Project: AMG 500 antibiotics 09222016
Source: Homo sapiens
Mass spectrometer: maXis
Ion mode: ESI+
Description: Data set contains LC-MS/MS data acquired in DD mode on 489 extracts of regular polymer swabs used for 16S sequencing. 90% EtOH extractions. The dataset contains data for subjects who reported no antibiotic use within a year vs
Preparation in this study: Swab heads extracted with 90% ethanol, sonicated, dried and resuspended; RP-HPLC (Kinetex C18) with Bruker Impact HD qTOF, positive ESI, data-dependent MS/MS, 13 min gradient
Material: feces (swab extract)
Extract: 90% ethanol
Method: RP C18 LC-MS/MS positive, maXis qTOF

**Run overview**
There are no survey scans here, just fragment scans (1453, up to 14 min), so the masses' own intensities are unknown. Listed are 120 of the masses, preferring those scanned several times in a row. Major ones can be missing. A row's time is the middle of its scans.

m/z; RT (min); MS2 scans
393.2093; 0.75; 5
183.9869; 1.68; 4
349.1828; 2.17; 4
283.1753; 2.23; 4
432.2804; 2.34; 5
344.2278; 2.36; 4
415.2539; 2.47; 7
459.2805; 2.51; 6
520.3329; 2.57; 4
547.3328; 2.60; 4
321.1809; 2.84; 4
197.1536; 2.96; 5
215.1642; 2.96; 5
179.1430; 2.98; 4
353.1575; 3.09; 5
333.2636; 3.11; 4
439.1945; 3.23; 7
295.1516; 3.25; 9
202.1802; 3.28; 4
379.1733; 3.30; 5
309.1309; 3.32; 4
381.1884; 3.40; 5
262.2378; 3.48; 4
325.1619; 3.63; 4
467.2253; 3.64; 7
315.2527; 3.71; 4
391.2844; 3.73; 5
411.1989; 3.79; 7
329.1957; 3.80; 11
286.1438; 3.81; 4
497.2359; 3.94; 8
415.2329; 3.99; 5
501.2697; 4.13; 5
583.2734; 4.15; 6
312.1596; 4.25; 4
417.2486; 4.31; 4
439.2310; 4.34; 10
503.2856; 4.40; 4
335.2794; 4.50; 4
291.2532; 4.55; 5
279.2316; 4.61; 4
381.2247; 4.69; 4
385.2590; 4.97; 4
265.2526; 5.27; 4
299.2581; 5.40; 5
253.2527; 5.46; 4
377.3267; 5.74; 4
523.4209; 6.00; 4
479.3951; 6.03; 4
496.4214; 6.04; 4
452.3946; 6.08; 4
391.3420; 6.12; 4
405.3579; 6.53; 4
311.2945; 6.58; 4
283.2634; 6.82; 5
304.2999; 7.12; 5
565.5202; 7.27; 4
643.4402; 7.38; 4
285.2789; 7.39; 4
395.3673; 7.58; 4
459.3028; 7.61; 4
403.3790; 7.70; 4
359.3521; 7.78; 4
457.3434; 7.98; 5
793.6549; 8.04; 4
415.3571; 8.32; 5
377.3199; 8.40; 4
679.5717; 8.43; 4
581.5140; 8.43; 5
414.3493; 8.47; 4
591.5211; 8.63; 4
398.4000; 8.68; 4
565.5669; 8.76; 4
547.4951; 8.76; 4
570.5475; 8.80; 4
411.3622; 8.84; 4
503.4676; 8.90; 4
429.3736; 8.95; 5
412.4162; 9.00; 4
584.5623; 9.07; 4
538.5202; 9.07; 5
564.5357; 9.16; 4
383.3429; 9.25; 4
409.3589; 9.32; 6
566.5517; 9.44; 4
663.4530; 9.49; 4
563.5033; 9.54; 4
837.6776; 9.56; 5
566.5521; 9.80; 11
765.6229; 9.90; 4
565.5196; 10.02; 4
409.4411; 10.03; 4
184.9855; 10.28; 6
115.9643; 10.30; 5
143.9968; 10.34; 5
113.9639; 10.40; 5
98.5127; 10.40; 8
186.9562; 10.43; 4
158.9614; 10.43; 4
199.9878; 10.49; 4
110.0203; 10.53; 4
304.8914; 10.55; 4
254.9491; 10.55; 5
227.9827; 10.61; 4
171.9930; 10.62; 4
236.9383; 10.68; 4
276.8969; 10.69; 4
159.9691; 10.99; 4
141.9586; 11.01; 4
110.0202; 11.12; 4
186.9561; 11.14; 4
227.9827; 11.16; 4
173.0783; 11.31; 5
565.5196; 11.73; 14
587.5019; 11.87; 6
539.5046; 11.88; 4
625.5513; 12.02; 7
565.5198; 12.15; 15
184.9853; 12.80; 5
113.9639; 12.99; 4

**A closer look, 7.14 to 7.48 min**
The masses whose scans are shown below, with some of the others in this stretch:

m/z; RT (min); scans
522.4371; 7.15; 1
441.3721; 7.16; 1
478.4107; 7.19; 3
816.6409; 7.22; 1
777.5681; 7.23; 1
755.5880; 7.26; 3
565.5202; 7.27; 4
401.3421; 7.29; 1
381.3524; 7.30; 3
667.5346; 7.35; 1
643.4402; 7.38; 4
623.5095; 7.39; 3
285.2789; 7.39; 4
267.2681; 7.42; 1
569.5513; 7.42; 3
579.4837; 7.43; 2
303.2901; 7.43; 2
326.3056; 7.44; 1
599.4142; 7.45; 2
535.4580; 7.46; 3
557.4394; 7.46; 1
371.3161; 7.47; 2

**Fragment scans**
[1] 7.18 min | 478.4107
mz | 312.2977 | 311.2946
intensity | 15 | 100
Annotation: The ion is C26H56NO6+. Some main peaks are unassigned, so the spectrum may be mixed.

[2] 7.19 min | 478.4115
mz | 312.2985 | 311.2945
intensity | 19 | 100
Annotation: The ion is C26H56NO6+. Some main peaks are unassigned, so the spectrum may be mixed.

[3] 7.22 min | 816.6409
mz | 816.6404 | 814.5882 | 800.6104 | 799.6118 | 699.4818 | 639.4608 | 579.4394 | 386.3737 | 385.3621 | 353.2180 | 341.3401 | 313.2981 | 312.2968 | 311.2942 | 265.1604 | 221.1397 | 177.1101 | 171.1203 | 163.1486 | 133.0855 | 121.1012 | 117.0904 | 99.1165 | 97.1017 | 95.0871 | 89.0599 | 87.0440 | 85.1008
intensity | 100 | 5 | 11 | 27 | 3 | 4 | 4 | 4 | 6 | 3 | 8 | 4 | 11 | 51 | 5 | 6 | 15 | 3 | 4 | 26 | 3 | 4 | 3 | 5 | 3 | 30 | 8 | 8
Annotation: Tentative composition C42H90NO13+. Confidence 0.75.
Fragment ions: 816.6404: C42H90NO13+ (precursor); 800.6104: C41H86NO13+; 799.6118: C42H87O13+; 353.2180: C16H33O8+; 341.3401: C22H45O2+; 311.2942: C20H39O2+; 163.1486: C12H19+; 133.0855: C6H13O3+; 121.1012: C9H13+; 117.0904: C6H13O2+; 99.1165: C7H15+; 97.1017: C7H13+; 89.0599: C4H9O2+; 87.0440: C4H7O2+; 85.1008: C6H13+

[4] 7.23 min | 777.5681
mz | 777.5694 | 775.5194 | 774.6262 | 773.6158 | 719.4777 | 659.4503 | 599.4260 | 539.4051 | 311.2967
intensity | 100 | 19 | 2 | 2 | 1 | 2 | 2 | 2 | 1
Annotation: Tentative composition C40H82NaO12+. This ion alone may not settle the call.

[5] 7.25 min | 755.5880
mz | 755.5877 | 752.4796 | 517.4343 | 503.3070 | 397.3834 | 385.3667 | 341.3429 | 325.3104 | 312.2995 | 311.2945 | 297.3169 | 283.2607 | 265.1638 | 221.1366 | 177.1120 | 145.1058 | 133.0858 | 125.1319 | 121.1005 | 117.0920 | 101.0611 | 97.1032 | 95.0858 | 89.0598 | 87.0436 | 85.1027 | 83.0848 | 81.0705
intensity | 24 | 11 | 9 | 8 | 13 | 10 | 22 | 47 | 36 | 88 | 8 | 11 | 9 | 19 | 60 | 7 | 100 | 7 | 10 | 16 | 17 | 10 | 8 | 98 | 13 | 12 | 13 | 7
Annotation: C40H83O12+; most likely C40H82O12 as [M+H]+. No structure assigned. Confidence 0.76.
Chance of each structure for C40H82O12 [M+H]+: CCCCCCCCCCCCCCCCCCOCCOCCOCCOCCOCCOCCOCCOCCOCCOCCOCCO: 0.32; other: 0.68
Fragment ions: 755.5877: C40H83O12+ (precursor); 503.3070: C22H47O12+; 397.3834: C29H49+; 385.3667: C24H49O3+; 341.3429: C22H45O2+; 325.3104: C21H41O2+; 311.2945: C20H39O2+; 265.1638: C12H25O6+; 177.1120: C8H17O4+; 133.0858: C6H13O3+; 125.1319: C9H17+; 121.1005: C9H13+; 117.0920: C6H13O2+; 95.0858: C7H11+; 89.0598: C4H9O2+; 87.0436: C4H7O2+; 83.0848: C6H11+; 81.0705: C6H9+

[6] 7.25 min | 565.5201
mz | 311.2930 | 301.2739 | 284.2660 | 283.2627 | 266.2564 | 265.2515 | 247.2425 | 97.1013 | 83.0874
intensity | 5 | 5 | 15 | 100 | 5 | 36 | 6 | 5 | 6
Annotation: The ion is C36H69O4+. Confidence 1.00.
Fragment ions: 301.2739: C18H37O3+; 283.2627: C18H35O2+; 247.2425: C18H31+; 97.1013: C7H13+

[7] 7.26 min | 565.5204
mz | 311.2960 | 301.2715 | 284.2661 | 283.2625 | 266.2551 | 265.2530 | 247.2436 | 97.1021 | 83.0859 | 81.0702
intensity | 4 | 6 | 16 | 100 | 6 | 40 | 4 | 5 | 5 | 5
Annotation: Tentative composition C36H69O4+. Confidence 0.58.
Fragment ions: 311.2960: C20H39O2+; 283.2625: C18H35O2+; 265.2530: C18H33O+; 97.1021: C7H13+; 83.0859: C6H11+; 81.0702: C6H9+

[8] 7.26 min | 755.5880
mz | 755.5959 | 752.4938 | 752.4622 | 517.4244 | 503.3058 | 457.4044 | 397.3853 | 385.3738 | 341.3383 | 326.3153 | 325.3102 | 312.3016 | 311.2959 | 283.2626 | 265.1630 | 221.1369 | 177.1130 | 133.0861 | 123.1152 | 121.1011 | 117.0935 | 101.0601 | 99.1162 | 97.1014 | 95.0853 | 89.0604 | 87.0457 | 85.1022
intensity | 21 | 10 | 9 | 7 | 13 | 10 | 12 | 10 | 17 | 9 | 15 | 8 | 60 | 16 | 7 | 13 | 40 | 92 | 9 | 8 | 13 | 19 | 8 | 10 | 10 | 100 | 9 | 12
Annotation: C40H83O12+; most likely C40H82O12 as [M+H]+. No structure assigned. Confidence 0.75.
Chance of each structure for C40H82O12 [M+H]+: CCCCCCCCCCCCCCCCCCOCCOCCOCCOCCOCCOCCOCCOCCOCCOCCOCCO: 0.32; other: 0.68
Fragment ions: 755.5959: C40H83O12+ (precursor); 503.3058: C22H47O12+; 325.3102: C21H41O2+; 311.2959: C20H39O2+; 283.2626: C18H35O2+; 177.1130: C8H17O4+; 133.0861: C6H13O3+; 121.1011: C9H13+; 101.0601: C5H9O2+; 99.1162: C7H15+; 97.1014: C7H13+; 95.0853: C7H11+; 89.0604: C4H9O2+; 85.1022: C6H13+

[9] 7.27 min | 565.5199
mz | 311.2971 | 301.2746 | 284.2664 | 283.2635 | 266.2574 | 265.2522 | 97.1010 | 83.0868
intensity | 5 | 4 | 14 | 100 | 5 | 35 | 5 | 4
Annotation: The ion is C36H69O4+. Confidence 1.00.
Fragment ions: 301.2746: C18H37O3+; 283.2635: C18H35O2+; 265.2522: C18H33O+; 97.1010: C7H13+

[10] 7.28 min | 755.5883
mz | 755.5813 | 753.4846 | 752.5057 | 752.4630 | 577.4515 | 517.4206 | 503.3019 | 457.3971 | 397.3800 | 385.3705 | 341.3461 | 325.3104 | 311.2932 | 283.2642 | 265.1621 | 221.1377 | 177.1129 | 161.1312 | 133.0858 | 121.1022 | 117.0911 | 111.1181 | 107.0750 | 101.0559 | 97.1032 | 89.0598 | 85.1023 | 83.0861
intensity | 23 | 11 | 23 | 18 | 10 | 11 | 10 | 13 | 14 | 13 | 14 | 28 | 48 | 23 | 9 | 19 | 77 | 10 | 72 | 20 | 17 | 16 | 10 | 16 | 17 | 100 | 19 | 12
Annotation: C40H83O12+; most likely C40H82O12 as [M+H]+. No structure assigned. Confidence 0.75.
Chance of each structure for C40H82O12 [M+H]+: CCCCCCCCCCCCCCCCCCOCCOCCOCCOCCOCCOCCOCCOCCOCCOCCOCCO: 0.32; other: 0.68
Fragment ions: 755.5813: C40H83O12+ (precursor); 325.3104: C21H41O2+; 283.2642: C18H35O2+; 221.1377: C10H21O5+; 177.1129: C8H17O4+; 133.0858: C6H13O3+; 121.1022: C9H13+; 117.0911: C6H13O2+; 89.0598: C4H9O2+; 83.0861: C6H11+

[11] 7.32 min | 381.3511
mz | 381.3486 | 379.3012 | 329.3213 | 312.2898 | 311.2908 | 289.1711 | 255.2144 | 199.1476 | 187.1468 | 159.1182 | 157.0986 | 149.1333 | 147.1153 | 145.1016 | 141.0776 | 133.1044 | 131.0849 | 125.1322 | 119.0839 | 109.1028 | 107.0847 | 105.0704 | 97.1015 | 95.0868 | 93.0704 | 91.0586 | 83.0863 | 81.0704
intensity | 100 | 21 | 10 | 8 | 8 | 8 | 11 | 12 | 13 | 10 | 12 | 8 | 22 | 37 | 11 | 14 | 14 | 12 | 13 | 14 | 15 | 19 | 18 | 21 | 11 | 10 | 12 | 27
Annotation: By mass alone: 149.1333 C11H17+, 145.1016 C11H13+, 125.1322 C9H17+, 105.0704 C8H9+, 97.1015 C7H13+, 93.0704 C7H9+, 83.0863 C6H11+, 81.0704 C6H9+.

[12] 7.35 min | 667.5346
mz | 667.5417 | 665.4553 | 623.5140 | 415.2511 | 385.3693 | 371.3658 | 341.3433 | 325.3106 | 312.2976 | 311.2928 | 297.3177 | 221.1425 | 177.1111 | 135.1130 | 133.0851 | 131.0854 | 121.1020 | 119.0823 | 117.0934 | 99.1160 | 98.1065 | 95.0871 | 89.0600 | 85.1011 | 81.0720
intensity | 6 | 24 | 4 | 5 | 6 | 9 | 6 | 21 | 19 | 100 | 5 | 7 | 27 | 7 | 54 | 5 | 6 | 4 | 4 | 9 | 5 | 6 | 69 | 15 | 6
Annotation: C36H75O10+; most likely C36H74O10 as [M+H]+. No structure assigned.

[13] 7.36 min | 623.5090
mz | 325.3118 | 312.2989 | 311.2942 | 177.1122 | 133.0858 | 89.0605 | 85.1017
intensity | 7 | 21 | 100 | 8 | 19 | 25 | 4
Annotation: Tentatively CCCCCCCCCCCCCCCCCCOCCOCCOCCOCCOCCOCCOCCOCCO or a related isomer (C34H70O9, [M+H]+). Confidence 0.51. Class: Organooxygen compounds.
Chance of each structure for C34H70O9 [M+H]+: CCCCCCCCCCCCCCCCCCOCCOCCOCCOCCOCCOCCOCCOCCO: 0.35; other: 0.65
Fragment ions: 311.2942: C20H39O2+; 85.1017: C6H13+

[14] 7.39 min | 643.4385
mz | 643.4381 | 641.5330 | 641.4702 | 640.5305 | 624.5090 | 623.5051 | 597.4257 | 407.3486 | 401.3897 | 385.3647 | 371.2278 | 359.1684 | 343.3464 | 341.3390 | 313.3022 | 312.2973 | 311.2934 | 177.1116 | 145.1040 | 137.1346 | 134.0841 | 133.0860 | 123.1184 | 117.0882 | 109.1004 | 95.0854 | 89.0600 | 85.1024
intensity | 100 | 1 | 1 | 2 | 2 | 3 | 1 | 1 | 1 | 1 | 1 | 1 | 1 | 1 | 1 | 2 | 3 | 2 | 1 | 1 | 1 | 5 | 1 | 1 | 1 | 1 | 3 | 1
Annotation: Tentative composition C33H64NaO10+. This ion alone may not settle the call.

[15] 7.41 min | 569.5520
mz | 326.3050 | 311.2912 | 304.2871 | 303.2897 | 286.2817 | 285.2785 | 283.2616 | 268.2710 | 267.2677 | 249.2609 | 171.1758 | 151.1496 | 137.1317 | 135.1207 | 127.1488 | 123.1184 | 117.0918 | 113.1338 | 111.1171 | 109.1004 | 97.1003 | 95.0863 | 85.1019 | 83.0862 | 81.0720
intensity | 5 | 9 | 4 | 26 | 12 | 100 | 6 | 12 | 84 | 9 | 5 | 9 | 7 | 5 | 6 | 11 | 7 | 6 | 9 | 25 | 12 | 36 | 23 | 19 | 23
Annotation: The ion is C36H73O4+. Confidence 1.00.
Fragment ions: 303.2897: C18H39O3+; 285.2785: C18H37O2+; 267.2677: C18H35O+; 137.1317: C10H17+; 127.1488: C9H19+; 117.0918: C6H13O2+; 111.1171: C8H15+; 109.1004: C8H13+; 97.1003: C7H13+; 95.0863: C7H11+; 85.1019: C6H13+; 83.0862: C6H11+

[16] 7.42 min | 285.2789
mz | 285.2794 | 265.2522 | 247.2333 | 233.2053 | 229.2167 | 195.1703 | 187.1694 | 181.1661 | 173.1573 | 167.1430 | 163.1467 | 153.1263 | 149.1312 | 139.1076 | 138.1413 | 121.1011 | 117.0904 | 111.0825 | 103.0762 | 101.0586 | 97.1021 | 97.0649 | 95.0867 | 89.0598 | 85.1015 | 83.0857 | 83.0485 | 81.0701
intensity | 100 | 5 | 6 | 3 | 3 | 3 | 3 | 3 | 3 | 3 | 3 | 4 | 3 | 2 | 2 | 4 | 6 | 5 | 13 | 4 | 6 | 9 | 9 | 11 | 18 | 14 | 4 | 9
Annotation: The ion is C18H37O2+. Confidence 1.00. Class: Fatty Acyls.
Fragment ions: 285.2794: C18H37O2+ (precursor); 229.2167: C14H29O2+; 187.1694: C11H23O2+; 121.1011: C9H13+; 117.0904: C6H13O2+; 103.0762: C5H11O2+; 97.1021: C7H13+; 97.0649: C6H9O+; 85.1015: C6H13+; 83.0857: C6H11+; 83.0485: C5H7O+; 81.0701: C6H9+

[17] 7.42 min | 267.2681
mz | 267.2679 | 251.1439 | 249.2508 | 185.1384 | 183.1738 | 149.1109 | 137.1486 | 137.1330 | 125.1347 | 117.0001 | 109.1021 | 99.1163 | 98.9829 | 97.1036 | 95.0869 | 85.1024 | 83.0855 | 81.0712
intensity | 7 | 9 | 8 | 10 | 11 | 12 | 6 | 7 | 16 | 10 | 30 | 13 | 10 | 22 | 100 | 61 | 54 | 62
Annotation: The ion is C18H35O+. A better scan would help confirm this.

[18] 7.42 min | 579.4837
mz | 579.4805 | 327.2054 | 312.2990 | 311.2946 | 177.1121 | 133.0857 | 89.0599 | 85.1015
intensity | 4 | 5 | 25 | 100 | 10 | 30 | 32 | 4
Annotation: C32H67O8+; most likely C32H66O8 as [M+H]+. No structure assigned. Confidence 0.84. Class: Organooxygen compounds.
Chance of each structure for C32H66O8 [M+H]+: CCCCCCCCCCCCCCCCCCOCCOCCOCCOCCOCCOCCOCCO: 0.35; CCCCCCCCCCCCCCCCOCCOCCOCCOCCOCCOCCOCCOCC: 0.05; other: 0.60
Fragment ions: 579.4805: C32H67O8+ (precursor); 311.2946: C20H39O2+; 85.1015: C6H13+

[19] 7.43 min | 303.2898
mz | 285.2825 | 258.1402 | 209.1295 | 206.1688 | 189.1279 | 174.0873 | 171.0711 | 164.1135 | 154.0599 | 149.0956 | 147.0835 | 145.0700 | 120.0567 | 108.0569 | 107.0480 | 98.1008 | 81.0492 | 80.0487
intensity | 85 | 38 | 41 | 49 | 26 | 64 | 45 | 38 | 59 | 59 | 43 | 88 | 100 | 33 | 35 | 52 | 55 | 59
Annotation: Tentative composition C18H39O3+. This ion alone may not settle the call. Some main peaks are unassigned, so the spectrum may be mixed.

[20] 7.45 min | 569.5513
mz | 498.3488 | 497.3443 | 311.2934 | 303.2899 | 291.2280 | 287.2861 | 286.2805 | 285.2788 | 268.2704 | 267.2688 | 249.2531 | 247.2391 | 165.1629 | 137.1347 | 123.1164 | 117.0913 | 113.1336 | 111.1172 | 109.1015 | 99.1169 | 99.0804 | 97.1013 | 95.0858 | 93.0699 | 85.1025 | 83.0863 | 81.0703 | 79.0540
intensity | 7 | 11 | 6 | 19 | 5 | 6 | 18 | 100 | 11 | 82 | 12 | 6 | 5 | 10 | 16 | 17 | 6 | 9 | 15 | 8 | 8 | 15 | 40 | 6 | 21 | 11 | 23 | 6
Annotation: The ion is C36H73O4+. Confidence 1.00.
Fragment ions: 311.2934: C20H39O2+; 303.2899: C18H39O3+; 285.2788: C18H37O2+; 267.2688: C18H35O+; 165.1629: C12H21+; 123.1164: C9H15+; 117.0913: C6H13O2+; 111.1172: C8H15+; 109.1015: C8H13+; 99.1169: C7H15+; 99.0804: C6H11O+; 97.1013: C7H13+; 95.0858: C7H11+; 93.0699: C7H9+; 83.0863: C6H11+; 81.0703: C6H9+; 79.0540: C6H7+

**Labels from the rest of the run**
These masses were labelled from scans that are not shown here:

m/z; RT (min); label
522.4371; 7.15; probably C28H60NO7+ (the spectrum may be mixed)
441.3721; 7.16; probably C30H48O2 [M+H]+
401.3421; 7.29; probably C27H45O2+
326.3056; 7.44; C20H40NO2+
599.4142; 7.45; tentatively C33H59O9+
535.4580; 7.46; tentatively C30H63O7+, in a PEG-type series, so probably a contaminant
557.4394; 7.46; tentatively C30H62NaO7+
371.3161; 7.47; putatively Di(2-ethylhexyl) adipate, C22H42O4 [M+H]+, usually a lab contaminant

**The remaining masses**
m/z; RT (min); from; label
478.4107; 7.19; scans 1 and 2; probably C26H56NO6+ (the spectrum may be mixed)
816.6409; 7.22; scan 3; tentatively C42H90NO13+
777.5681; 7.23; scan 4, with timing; probably [M+Na]+ of the molecule that gives 755.5880 (C40H82O12)
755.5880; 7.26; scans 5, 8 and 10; probably C40H82O12 [M+H]+
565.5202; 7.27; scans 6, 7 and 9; C36H69O4+
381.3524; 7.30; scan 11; unknown
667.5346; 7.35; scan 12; probably C36H74O10 [M+H]+, in a PEG-type series, so probably a contaminant
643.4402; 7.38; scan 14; tentatively C33H64NaO10+
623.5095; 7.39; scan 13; tentatively CCCCCCCCCCCCCCCCCCOCCOCCOCCOCCOCCOCCOCCOCCO or an isomer, C34H70O9 [M+H]+, usually a lab contaminant
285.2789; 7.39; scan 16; C18H37O2+
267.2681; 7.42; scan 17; probably C18H35O+
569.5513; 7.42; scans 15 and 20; C36H73O4+
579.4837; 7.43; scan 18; probably C32H66O8 [M+H]+, in a PEG-type series, so probably a contaminant
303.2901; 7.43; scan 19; tentatively C18H39O3+ (the spectrum may be mixed)

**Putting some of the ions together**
- At 7.26 min, 2 masses probably come from one molecule, C40H82O12: 755.5880 [M+H]+ and 777.5681 [M+Na]+.